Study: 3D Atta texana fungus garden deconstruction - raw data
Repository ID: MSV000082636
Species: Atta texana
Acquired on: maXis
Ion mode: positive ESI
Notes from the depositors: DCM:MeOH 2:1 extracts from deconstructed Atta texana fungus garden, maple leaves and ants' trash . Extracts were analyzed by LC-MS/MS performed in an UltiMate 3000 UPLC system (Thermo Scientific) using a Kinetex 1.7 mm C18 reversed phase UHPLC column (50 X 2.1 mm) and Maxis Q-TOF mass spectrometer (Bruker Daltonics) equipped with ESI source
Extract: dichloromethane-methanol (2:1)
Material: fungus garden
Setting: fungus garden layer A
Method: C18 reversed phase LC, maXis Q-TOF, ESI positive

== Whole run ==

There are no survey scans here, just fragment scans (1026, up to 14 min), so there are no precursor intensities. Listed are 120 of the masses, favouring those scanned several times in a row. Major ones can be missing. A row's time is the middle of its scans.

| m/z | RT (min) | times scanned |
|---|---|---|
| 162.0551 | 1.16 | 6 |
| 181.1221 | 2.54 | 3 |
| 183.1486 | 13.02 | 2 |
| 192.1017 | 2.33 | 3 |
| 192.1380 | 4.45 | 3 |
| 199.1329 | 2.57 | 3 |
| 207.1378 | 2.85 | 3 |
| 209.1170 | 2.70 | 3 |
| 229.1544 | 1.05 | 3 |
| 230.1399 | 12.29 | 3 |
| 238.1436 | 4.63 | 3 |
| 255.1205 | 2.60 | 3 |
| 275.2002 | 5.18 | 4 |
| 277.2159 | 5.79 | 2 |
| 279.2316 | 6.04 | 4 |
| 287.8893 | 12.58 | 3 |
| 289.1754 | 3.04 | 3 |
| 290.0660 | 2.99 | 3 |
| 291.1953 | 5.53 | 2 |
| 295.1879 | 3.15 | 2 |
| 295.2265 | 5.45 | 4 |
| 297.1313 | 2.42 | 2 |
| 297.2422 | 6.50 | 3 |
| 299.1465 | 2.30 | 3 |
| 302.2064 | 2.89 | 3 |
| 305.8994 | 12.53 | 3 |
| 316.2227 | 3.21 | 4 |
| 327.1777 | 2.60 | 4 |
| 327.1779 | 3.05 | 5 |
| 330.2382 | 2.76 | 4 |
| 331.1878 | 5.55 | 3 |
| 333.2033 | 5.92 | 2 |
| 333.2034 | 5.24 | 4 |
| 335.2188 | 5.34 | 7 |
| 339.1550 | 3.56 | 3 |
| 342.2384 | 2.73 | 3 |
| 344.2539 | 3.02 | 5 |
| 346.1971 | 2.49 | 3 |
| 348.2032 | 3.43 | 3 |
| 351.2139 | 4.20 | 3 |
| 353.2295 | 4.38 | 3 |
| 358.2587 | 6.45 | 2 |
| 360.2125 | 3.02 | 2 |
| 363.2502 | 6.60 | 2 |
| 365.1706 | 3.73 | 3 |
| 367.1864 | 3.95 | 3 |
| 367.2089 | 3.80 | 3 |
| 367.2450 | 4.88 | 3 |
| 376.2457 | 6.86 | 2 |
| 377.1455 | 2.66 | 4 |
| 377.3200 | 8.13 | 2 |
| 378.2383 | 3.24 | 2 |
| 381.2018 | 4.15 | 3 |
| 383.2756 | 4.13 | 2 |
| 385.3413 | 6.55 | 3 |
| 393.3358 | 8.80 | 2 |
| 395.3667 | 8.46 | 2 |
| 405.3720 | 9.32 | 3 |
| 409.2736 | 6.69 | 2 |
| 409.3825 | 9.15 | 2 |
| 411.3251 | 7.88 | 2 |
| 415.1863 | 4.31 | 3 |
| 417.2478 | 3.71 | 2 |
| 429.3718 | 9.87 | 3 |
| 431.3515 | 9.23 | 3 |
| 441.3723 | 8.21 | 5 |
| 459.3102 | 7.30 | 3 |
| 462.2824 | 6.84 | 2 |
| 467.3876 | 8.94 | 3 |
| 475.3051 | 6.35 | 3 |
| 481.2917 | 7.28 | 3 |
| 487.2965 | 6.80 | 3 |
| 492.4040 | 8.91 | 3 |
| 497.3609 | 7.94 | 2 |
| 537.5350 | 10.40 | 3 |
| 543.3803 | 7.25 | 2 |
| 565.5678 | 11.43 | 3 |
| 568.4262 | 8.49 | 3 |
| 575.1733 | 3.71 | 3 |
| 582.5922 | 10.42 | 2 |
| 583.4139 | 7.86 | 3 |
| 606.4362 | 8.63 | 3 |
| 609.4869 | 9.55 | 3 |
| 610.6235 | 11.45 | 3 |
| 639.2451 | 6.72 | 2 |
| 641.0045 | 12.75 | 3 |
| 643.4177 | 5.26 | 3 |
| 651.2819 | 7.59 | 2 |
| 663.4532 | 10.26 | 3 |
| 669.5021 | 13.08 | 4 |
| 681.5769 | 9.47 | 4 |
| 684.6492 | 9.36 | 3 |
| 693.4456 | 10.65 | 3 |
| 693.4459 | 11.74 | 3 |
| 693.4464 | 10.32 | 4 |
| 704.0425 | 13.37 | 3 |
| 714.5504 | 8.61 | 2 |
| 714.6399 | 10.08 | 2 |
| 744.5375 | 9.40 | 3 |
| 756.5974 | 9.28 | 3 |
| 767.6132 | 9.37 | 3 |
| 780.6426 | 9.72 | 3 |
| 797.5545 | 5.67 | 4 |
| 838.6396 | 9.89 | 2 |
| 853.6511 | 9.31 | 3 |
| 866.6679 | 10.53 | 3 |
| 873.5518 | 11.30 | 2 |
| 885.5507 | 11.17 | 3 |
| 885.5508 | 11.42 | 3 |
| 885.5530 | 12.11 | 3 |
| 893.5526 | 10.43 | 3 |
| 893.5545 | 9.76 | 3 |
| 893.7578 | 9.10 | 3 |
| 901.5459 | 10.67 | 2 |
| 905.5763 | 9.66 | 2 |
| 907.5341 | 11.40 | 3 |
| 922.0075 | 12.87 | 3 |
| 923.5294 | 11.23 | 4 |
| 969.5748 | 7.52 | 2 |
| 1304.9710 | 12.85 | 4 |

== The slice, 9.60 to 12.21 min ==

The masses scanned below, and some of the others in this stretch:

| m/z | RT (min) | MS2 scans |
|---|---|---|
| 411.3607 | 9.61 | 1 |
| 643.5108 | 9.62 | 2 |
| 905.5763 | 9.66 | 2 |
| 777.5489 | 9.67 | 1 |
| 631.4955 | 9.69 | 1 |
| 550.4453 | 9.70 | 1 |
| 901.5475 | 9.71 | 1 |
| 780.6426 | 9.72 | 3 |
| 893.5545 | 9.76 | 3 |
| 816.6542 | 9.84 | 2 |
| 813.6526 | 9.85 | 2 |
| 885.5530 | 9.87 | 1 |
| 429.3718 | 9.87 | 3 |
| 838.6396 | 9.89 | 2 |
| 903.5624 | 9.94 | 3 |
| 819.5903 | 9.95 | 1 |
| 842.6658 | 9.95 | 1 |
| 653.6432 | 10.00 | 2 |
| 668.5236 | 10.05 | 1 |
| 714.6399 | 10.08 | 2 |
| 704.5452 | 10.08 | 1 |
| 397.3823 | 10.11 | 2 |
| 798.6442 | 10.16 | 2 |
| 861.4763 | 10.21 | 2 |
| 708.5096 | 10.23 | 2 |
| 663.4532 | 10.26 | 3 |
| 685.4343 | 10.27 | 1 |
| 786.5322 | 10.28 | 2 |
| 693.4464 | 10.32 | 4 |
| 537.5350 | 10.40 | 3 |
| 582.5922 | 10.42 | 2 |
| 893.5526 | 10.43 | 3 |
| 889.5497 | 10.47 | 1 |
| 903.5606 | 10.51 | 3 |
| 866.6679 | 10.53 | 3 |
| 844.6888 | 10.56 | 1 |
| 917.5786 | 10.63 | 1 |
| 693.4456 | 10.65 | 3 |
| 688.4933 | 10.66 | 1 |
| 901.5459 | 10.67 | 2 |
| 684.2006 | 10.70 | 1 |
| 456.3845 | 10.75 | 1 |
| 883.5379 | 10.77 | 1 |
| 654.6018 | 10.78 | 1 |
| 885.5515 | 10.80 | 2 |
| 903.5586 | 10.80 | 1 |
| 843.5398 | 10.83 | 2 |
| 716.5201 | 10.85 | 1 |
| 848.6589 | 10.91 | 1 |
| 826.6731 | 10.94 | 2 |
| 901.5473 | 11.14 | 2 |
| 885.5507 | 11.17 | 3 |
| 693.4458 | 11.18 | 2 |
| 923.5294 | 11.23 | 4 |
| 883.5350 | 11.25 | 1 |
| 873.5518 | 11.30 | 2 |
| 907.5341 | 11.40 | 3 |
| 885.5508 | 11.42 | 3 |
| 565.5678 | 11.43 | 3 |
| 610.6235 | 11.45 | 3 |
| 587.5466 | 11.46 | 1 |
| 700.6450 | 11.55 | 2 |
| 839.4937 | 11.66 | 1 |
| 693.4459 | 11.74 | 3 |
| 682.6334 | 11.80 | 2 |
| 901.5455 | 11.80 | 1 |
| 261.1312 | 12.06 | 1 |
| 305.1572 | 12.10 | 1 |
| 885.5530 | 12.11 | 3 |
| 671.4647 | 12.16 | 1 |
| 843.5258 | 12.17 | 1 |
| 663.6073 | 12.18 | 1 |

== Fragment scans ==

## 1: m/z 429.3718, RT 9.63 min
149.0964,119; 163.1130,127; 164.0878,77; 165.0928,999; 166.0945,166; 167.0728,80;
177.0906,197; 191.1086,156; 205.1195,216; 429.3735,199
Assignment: The ion is C29H49O2+. Some main peaks are unassigned, so the spectrum may be mixed.

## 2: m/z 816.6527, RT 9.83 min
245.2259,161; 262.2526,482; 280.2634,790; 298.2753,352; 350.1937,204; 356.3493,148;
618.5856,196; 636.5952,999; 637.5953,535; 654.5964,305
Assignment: C46H90NO10+; most likely C46H89NO10 as [M+H]+. No structure assigned. Confidence 0.95. Likely class: Sphingolipids.
Annotated peaks: 245.2259 C18H29+; 262.2526 C18H32N+; 280.2634 C18H34NO+; 298.2753 C18H36NO2+; 636.5952 C40H78NO4+; 654.5964 C44H78O3+•

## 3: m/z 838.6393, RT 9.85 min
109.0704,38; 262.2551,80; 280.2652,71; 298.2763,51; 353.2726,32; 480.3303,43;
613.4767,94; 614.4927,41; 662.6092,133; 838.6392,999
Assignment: The ion is C46H89NNaO10+. This ion alone may not settle the call.

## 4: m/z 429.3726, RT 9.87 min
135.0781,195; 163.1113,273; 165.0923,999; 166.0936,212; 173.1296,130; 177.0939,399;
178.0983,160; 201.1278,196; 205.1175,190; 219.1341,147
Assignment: The ion is C29H49O2+. A better scan would help confirm this.

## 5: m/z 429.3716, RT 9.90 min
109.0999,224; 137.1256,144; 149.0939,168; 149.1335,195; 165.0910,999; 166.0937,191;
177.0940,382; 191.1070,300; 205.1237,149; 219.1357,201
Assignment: The ion is C29H49O2+.

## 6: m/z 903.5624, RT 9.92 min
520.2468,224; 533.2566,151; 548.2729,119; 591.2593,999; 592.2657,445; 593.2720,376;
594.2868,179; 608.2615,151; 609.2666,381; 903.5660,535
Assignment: C55H75N4O7+; most likely C55H74N4O7 as [M+H]+. No structure assigned. Confidence 0.87. Likely class: Tetrapyrroles and derivatives.
Annotated peaks: 520.2468 C34H34NO4+; 533.2566 C33H33N4O3+; 548.2729 C31H38N3O6+; 591.2593 C35H35N4O5+; 592.2657 C37H38NO6+; 594.2868 C37H40NO6+; 608.2615 C37H38NO7+; 903.5660 C55H75N4O7+ (precursor)

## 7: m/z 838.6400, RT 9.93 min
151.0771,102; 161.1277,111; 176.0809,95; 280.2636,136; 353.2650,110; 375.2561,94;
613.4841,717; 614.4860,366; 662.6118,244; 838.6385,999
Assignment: Ion formula probably C46H89NNaO10+. This ion alone may not settle the call.

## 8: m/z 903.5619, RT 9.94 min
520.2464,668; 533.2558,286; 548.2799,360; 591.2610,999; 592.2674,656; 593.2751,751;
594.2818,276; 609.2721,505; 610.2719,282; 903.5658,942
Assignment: C55H75N4O7+; most likely C55H74N4O7 as [M+H]+. No structure assigned. Confidence 0.88. Likely class: Tetrapyrroles and derivatives. A better scan would help confirm this.
Annotated peaks: 533.2558 C33H33N4O3+; 548.2799 C36H38NO4+; 591.2610 C35H35N4O5+; 592.2674 C37H38NO6+; 593.2751 C35H37N4O5+; 594.2818 C37H40NO6+; 609.2721 C35H37N4O6+; 903.5658 C55H75N4O7+ (precursor)

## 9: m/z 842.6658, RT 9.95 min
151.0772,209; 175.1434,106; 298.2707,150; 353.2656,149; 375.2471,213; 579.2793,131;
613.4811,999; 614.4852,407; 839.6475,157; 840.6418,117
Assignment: Ion formula probably C48H92NO10+. A better scan would help confirm this.

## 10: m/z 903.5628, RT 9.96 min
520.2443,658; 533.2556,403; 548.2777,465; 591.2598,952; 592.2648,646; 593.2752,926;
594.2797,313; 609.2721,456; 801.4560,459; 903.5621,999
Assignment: C55H75N4O7+; most likely C55H74N4O7 as [M+H]+. No structure assigned. Confidence 0.82.
Annotated peaks: 520.2443 C29H34N3O6+; 591.2598 C35H35N4O5+; 592.2648 C35H36N4O5+•; 593.2752 C35H37N4O5+; 609.2721 C35H37N4O6+; 801.4560 C49H61N4O6+; 903.5621 C55H75N4O7+ (precursor)

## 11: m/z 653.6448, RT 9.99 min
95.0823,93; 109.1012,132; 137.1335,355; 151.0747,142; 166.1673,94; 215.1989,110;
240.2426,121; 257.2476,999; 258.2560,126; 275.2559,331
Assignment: Ion formula probably C42H85O4+. Confidence 0.63.
Annotated peaks: 109.1012 C8H13+; 257.2476 C16H33O2+

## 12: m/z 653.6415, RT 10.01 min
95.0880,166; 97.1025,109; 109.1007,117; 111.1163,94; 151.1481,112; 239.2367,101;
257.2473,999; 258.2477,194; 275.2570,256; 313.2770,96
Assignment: Ion formula probably C42H85O4+. Confidence 0.82.
Annotated peaks: 109.1007 C8H13+; 111.1163 C8H15+; 151.1481 C11H19+; 239.2367 C16H31O+; 257.2473 C16H33O2+; 275.2570 C16H35O3+

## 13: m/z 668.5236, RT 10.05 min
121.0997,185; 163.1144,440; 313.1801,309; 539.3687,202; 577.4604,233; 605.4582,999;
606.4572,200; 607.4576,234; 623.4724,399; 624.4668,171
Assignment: Ion formula probably C42H70NO5+. Confidence 0.58.
Annotated peaks: 313.1801 C20H25O3+; 577.4604 C39H61O3+ (C3H9NO2 lost); 605.4582 C40H61O4+; 607.4576 C39H61NO4+•

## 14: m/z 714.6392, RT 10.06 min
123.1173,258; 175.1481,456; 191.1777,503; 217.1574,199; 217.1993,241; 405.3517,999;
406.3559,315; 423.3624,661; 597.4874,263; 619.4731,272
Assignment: C46H84NO4+; most likely C46H80O4 as [M+NH4]+. No structure assigned. Some main peaks are unassigned, so the spectrum may be mixed.

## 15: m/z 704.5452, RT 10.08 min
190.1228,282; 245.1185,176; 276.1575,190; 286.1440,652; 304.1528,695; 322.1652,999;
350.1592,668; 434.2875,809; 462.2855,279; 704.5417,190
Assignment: Formula candidates: C42H74NO7+, score 0.78. Top candidate: [M+H]+ of C42H73NO7. If C42H74NO7+: peaks explained: 462.2855 C26H40NO6+, 434.2875 C25H40NO5+, 350.1592 C18H24NO6+, 322.1652 C17H24NO5+, 304.1528 C17H22NO4+, 286.1440 C17H20NO3+, 190.1228 C12H16NO+. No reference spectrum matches.

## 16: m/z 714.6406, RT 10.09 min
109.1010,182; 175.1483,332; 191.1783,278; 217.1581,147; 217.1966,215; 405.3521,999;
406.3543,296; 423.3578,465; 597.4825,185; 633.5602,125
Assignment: C46H84NO4+; most likely C46H80O4 as [M+NH4]+. No structure assigned. Some main peaks are unassigned, so the spectrum may be mixed.

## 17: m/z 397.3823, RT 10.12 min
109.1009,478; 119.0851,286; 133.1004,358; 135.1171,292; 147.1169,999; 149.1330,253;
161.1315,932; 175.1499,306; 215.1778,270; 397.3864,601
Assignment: Formula candidates: C29H49+, score 0.74. If C29H49+: assigned ions: 161.1315 C12H17+, 149.1330 C11H17+, 147.1169 C11H15+, 135.1171 C10H15+, 119.0851 C9H11+, 109.1009 C8H13+. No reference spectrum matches.

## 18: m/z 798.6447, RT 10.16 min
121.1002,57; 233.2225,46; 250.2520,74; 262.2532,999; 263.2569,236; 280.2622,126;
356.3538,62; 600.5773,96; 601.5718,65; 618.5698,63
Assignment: A weak lead: HexCer 40:2;O3, C46H87NO9, [M+H]+. Confidence 0.61.
Annotated peaks: 121.1002 C9H13+; 250.2520 C17H32N+; 262.2532 C18H32N+; 280.2622 C18H34NO+; 356.3538 C22H46NO2+; 601.5718 C44H73+

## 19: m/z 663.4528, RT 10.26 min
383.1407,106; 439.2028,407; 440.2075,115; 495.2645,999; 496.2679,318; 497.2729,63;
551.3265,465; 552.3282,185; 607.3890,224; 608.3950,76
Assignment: Putatively Tris(2,4-di-tert-butylphenyl)phosphate (C42H63O4P, [M+H]+): CC(C)(C)c1ccc(OP(=O)(Oc2ccc(C(C)(C)C)cc2C(C)(C)C)Oc2ccc(C(C)(C)C)cc2C(C)(C)C)c(C(C)(C)C)c1. Class: Organic acids and derivatives > Organic phosphoric acids and derivatives.
Annotated peaks: 383.1407 C22H24O4P+; 439.2028 C26H32O4P+; 495.2645 C30H40O4P+; 551.3265 C34H48O4P+; 607.3890 C38H56O4P+ (C4H8 lost)

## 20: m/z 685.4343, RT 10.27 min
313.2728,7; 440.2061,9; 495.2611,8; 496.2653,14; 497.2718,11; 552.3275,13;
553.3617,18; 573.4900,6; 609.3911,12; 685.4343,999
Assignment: Appears at about the same time as scan 19, and together they fit one molecule, C42H63O4P, as [M+H]+ there and [M+Na]+ here. So this ion is probably C42H63NaO4P+.

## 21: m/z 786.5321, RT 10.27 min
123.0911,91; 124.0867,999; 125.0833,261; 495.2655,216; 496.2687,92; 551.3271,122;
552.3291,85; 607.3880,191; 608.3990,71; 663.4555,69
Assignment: Fragments with one fitting formula: 124.0867 C6H10N3+, 123.0911 C7H11N2+. Formula: undetermined. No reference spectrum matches.

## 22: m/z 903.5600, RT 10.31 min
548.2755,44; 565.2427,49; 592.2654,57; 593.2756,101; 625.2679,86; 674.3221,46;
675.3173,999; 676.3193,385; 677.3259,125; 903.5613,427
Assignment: C55H75N4O7+; most likely C55H74N4O7 as [M+H]+. No structure assigned. A better scan would help confirm this. Confidence 0.80.
Annotated peaks: 548.2755 C31H38N3O6+; 565.2427 C33H33N4O5+; 593.2756 C35H37N4O5+; 625.2679 C35H37N4O7+; 674.3221 C41H44N3O6+; 675.3173 C40H43N4O6+

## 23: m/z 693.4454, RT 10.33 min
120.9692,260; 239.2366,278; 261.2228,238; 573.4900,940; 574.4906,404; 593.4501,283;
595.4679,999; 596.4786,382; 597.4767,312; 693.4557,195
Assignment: The ion is C37H67NaO8P+. This ion alone may not settle the call.

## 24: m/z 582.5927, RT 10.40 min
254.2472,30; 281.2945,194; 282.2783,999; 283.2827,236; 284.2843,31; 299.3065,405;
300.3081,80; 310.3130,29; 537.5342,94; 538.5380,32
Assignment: [M+NH4]+ of C36H72N2O2; probably N-[2-(hexadecanoylamino)ethyl]octadecanamide, CCCCCCCCCCCCCCCCCC(=O)NCCNC(=O)CCCCCCCCCCCCCCC or a near isomer. Confidence 0.71.
Annotated peaks: 281.2945 C18H37N2+; 282.2783 C18H36NO+; 299.3065 C18H39N2O+; 537.5342 C34H69N2O2+ (C2H7N lost)

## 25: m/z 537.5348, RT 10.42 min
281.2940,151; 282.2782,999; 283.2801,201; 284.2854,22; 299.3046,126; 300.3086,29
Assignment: [M+H]+ of C34H68N2O2; a weak lead is N-[2-(hexadecanoylamino)ethyl]hexadecanamide, CCCCCCCCCCCCCCCC(=O)NCCNC(=O)CCCCCCCCCCCCCCC or something close to it. Confidence 0.68.
Annotated peaks: 281.2940 C18H37N2+; 282.2782 C18H36NO+; 299.3046 C18H39N2O+

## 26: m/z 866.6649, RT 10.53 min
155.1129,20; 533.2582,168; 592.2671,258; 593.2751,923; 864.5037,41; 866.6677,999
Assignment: Ion formula probably C48H93NNaO10+. This ion alone may not settle the call. Some main peaks are unassigned, so the spectrum may be mixed.

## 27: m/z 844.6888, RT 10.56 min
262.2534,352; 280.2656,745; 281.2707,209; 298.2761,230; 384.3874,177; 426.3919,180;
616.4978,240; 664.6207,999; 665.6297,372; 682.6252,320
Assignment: Probably HexCer 42:1;O4, C48H93NO10, as [M+H]+. Confidence 0.75.
Annotated peaks: 262.2534 C18H32N+; 426.3919 C26H52NO3+; 664.6207 C42H82NO4+; 682.6252 C46H82O3+•

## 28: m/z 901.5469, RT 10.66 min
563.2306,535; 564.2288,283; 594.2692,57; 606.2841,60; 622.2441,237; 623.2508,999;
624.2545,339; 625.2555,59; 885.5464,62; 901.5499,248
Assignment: C55H73N4O7+; most likely C55H72N4O7 as [M+H]+. No structure assigned. Confidence 0.71.
Candidates for C55H72N4O7 [M+H]+, with the chance of each: C=CC1=C(C)C2=NC1=CC1=NC(=C(CC)C1=CO)C=c1[nH]c3c(c1C)C(=O)C(O)(C(=O)OC)C=3C1=NC(=C2)C(C)C1CCC(=O)OCC=C(C)CCCC(C)CCCC(C)CCCC(C)C 0.21; C=CC1=C(C)C2=NC1=CC1=NC(=CC3=NC4=C(C5=NC(=C2)C(C)C5CCC(=O)OCC=C(C)CCCC(C)CCCC(C)CCCC(C)C)C2(C(=O)OC)OOC2(O)C4=C3C)C(CC)=C1C 0.10; C=CC1=C(C)C2=NC1=CC1=NC(=CC3=NC4=C(C5=NC(=C2)C(C)C5CCC(=O)OCC=C(C)CCCC(C)CCCC(C)CCCC(C)C)C(O)(C(=O)OC)OC(=O)C4=C3C)C(CC)=C1C (in silico) 0.04; not listed 0.65
Annotated peaks: 563.2306 C33H31N4O5+; 606.2841 C38H40NO6+; 622.2441 C35H34N4O7+•; 623.2508 C35H35N4O7+; 901.5499 C55H73N4O7+ (precursor)

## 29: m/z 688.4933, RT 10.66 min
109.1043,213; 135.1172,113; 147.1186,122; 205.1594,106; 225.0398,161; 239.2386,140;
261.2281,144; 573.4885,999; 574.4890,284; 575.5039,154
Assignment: Ion formula probably C37H71NO8P+.

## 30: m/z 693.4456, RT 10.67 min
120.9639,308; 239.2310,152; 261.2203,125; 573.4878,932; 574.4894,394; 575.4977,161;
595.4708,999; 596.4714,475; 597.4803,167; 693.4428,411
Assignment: Precursor loses H3PO4 to 595.4708. Formula: undetermined. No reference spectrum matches.

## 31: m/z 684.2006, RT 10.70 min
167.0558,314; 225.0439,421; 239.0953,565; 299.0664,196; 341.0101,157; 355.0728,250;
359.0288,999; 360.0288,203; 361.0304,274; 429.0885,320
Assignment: Likely siloxane background ion. Confidence 0.95.

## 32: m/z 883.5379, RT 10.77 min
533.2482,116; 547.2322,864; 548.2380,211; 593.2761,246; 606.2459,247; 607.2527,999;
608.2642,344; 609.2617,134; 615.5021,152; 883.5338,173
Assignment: C55H71N4O6+; most likely C55H70N4O6 as [M+H]+. No structure assigned. Confidence 0.79. Likely class: Tetrapyrroles and derivatives.
Candidates for C55H70N4O6 [M+H]+, with the chance of each: C=CC1=C(C)C2=NC1=CC1=NC(=C(CC)C1=CO)C=C1N=C3C(=C1C)C(=O)C(C(=O)OC)C3=C1NC(=C2)C(C)C1CCC(=O)OCC=C(C)CCCC(C)CCCC1(C)CCC1C(C)C 0.08; C=Cc1c(C)c2cc3nc(c4c5[nH]c(cc6nc(cc1[nH]2)C(C=O)=C6CC)c(C)c5C(=O)C4C(=O)OC)C(CCC(=O)OCC=C(C)CCCC(C)CCCC(C)CCC=C(C)C)C3C (in silico) 0.03; C=CC1=C(C)C2=NC1=CC1=NC(=CC3=NC4=C(C5=NC(=C2)C(C)C5CCC(=O)OCC=C(C)CCCC(C)CCCC(C)CCC=C(C)C)C(O)(C(=O)OC)C(=O)C4=C3C)C(CC)=C1C (in silico) 0.03; not listed 0.86
Annotated peaks: 533.2482 C39H33O2+; 547.2322 C33H31N4O4+; 593.2761 C35H37N4O5+; 606.2459 C35H34N4O6+•; 607.2527 C35H35N4O6+; 609.2617 C41H37O5+; 883.5338 C55H71N4O6+ (precursor)

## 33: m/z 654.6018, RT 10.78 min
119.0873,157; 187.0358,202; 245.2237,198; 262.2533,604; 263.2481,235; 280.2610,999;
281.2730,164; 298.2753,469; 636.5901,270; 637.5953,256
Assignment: The ion is C40H80NO5+.

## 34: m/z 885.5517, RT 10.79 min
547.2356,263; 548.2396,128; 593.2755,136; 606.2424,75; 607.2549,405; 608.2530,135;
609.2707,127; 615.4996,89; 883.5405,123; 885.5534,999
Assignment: C55H73N4O6+; most likely C55H72N4O6 as [M+H]+. No structure assigned. Confidence 0.80. Likely class: Tetrapyrroles and derivatives.
Candidates for C55H72N4O6 [M+H]+, with the chance of each: Pheophytin-b, C=Cc1c(C)c2cc3nc(c4c5[nH]c(cc6nc(cc1[nH]2)C(C=O)=C6CC)c(C)c5C(=O)C4C(=O)OC)C(CCC(=O)OCC=C(C)CCCC(C)CCCC(C)CCCC(C)C)C3C 0.20; C=CC1=C(C)c2cc3[nH]c(c4c5nc(cc6[nH]c(cc1n2)c(C=O)c6CC)C(C)=C5C(=O)C4C(=O)OC)C(CCC(=O)OCC=C(C)CCCC(C)CCCC(C)CCCC(C)C)C3C 0.10; CCC1=C(C)c2cc3[nH]c(cc4nc(c5c6[nH]c(cc1n2)c(C)c6C(O)=C5C(=O)OC)C(CCC(=O)OCC=C(C)CCCC(C)CCCC(C)CCCC(C)C)=C4C)c(C)c3C(C)=O 0.04; CCC1=C(C)c2cc3[nH]c(cc4nc(c5c6[nH]c(cc1n2)c(C)c6C(=O)C=5C(=O)OC)C(CCC(=O)OCC=C(C)CCCC(C)CCCC(C)CCCC(C)C)=C4C)c(C)c3=C(C)O 0.03; C=CC1=C(CO)c2cc3[nH]c(cc4nc(c5c6[nH]c(cc1n2)c(C)c6C(O)=C5C(=O)OC)C(CCC(=O)OCC=C(C)CCCC(C)CCCC(C)CCCC(C)C)C4C)c(C)c3C=C 0.03; not listed 0.60
Annotated peaks: 547.2356 C33H31N4O4+; 593.2755 C35H37N4O5+; 607.2549 C35H35N4O6+; 609.2707 C35H37N4O6+; 885.5534 C55H73N4O6+ (precursor)

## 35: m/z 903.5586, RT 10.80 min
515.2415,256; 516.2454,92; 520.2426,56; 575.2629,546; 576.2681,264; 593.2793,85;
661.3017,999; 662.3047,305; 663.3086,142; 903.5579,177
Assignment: Ion formula probably C55H75N4O7+. A better scan would help confirm this. Confidence 0.73.
Annotated peaks: 520.2426 C29H34N3O6+; 575.2629 C35H35N4O4+; 661.3017 C39H41N4O6+; 903.5579 C55H75N4O7+ (precursor)

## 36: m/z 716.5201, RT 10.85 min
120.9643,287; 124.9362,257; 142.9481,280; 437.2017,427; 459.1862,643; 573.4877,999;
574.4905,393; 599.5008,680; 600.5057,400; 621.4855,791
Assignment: Formula: undetermined. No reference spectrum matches.

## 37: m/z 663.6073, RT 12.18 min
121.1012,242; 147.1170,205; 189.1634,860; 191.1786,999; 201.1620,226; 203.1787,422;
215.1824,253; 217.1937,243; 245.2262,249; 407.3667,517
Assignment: The ion is C46H79O2+. Confidence 0.92.
Annotated peaks: 121.1012 C9H13+; 147.1170 C11H15+; 189.1634 C14H21+; 191.1786 C14H23+; 203.1787 C15H23+; 245.2262 C18H29+; 407.3667 C30H47+

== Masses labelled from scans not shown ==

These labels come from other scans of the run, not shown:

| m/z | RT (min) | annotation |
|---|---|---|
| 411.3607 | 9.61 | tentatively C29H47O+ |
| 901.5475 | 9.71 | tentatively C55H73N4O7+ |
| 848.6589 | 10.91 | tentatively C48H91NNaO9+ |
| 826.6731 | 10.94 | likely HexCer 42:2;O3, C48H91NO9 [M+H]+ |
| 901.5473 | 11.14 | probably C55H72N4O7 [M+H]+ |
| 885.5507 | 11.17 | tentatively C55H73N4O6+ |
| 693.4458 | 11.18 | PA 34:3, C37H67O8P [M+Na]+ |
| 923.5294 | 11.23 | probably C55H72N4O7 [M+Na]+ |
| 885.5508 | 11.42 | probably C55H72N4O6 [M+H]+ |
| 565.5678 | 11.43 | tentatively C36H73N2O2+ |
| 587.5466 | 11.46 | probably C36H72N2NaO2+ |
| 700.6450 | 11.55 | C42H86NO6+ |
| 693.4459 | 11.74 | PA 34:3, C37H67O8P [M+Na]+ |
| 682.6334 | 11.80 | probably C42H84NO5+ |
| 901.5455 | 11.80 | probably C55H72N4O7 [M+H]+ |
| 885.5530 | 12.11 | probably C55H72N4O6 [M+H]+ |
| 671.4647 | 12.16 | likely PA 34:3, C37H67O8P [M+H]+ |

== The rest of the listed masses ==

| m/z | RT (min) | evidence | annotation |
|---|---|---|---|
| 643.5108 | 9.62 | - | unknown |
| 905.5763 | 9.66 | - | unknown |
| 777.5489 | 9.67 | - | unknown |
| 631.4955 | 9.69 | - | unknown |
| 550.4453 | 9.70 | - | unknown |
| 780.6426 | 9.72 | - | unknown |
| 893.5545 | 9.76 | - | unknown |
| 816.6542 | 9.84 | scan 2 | probably C46H89NO10 [M+H]+ |
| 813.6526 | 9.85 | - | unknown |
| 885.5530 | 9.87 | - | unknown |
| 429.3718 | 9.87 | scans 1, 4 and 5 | probably C29H49O2+ (the spectrum may be mixed) |
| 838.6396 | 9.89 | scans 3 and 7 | probably C46H89NNaO10+ |
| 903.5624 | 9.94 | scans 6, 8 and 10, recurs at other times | probably C55H74N4O7 [M+H]+ (perhaps background, or a peak's tail) |
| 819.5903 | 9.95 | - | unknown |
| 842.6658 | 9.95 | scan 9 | tentatively C48H92NO10+ |
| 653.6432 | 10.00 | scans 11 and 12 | tentatively C42H85O4+ |
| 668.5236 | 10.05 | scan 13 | tentatively C42H70NO5+ |
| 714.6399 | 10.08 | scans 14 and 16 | probably C46H80O4 [M+NH4]+ (the spectrum may be mixed) |
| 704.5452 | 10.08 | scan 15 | unknown |
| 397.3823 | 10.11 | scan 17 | unknown |
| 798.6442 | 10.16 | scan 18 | tentatively HexCer 40:2;O3, C46H87NO9 [M+H]+ |
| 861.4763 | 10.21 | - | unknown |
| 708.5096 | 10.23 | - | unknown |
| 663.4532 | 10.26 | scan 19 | putatively Tris(2,4-di-tert-butylphenyl)phosphate, C42H63O4P [M+H]+, usually a lab contaminant |
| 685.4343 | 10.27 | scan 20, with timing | probably [M+Na]+ of the molecule that gives 663.4532 (putatively Tris(2,4-di-tert-butylphenyl)phosphate), usually a lab contaminant |
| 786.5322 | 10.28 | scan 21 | unknown |
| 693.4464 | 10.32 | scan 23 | probably C37H67NaO8P+ |
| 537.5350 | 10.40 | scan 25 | tentatively N-[2-(hexadecanoylamino)ethyl]hexadecanamide or an isomer, C34H68N2O2 [M+H]+, usually a lab contaminant |
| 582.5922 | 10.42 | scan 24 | likely N-[2-(hexadecanoylamino)ethyl]octadecanamide or an isomer, C36H72N2O2 [M+NH4]+, usually a lab contaminant |
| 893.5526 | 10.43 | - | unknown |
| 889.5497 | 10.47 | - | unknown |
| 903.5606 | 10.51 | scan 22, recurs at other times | probably C55H74N4O7 [M+H]+ (perhaps background, or a peak's tail) |
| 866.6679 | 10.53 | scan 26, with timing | probably [M+Na]+ of the molecule that gives 844.6888 (likely HexCer 42:1;O4) |
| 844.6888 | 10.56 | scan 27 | likely HexCer 42:1;O4, C48H93NO10 [M+H]+ |
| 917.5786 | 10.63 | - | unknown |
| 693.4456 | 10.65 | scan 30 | unknown |
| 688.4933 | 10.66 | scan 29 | tentatively C37H71NO8P+ |
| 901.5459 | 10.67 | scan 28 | probably C55H72N4O7 [M+H]+ |
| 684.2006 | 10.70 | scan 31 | probably a siloxane background ion |
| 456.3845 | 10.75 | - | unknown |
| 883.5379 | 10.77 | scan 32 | probably C55H70N4O6 [M+H]+ |
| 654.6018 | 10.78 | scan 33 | probably C40H80NO5+ |
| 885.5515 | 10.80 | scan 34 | probably C55H72N4O6 [M+H]+ |
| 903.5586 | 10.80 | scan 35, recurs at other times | tentatively C55H75N4O7+ (perhaps background, or a peak's tail) |
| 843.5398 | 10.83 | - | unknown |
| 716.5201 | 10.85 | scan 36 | unknown |
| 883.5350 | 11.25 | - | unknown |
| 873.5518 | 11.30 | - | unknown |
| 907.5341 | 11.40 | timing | probably [M+Na]+ of the molecule that gives 885.5508 (C55H72N4O6) |
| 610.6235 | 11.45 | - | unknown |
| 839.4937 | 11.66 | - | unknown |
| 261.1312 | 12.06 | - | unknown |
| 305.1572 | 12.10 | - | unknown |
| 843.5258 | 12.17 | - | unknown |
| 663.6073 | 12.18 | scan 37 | C46H79O2+ |

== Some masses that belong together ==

- At 10.26 min, 2 masses probably come from one molecule, putatively Tris(2,4-di-tert-butylphenyl)phosphate (C42H63O4P), usually a lab contaminant: 663.4532 [M+H]+ and 685.4343 [M+Na]+.
- At 10.56 min, 2 masses probably come from one molecule, likely HexCer 42:1;O4 (C48H93NO10): 844.6888 [M+H]+ and 866.6679 [M+Na]+.
- At 11.42 min, 2 masses probably come from one molecule, C55H72N4O6: 885.5508 [M+H]+ and 907.5341 [M+Na]+.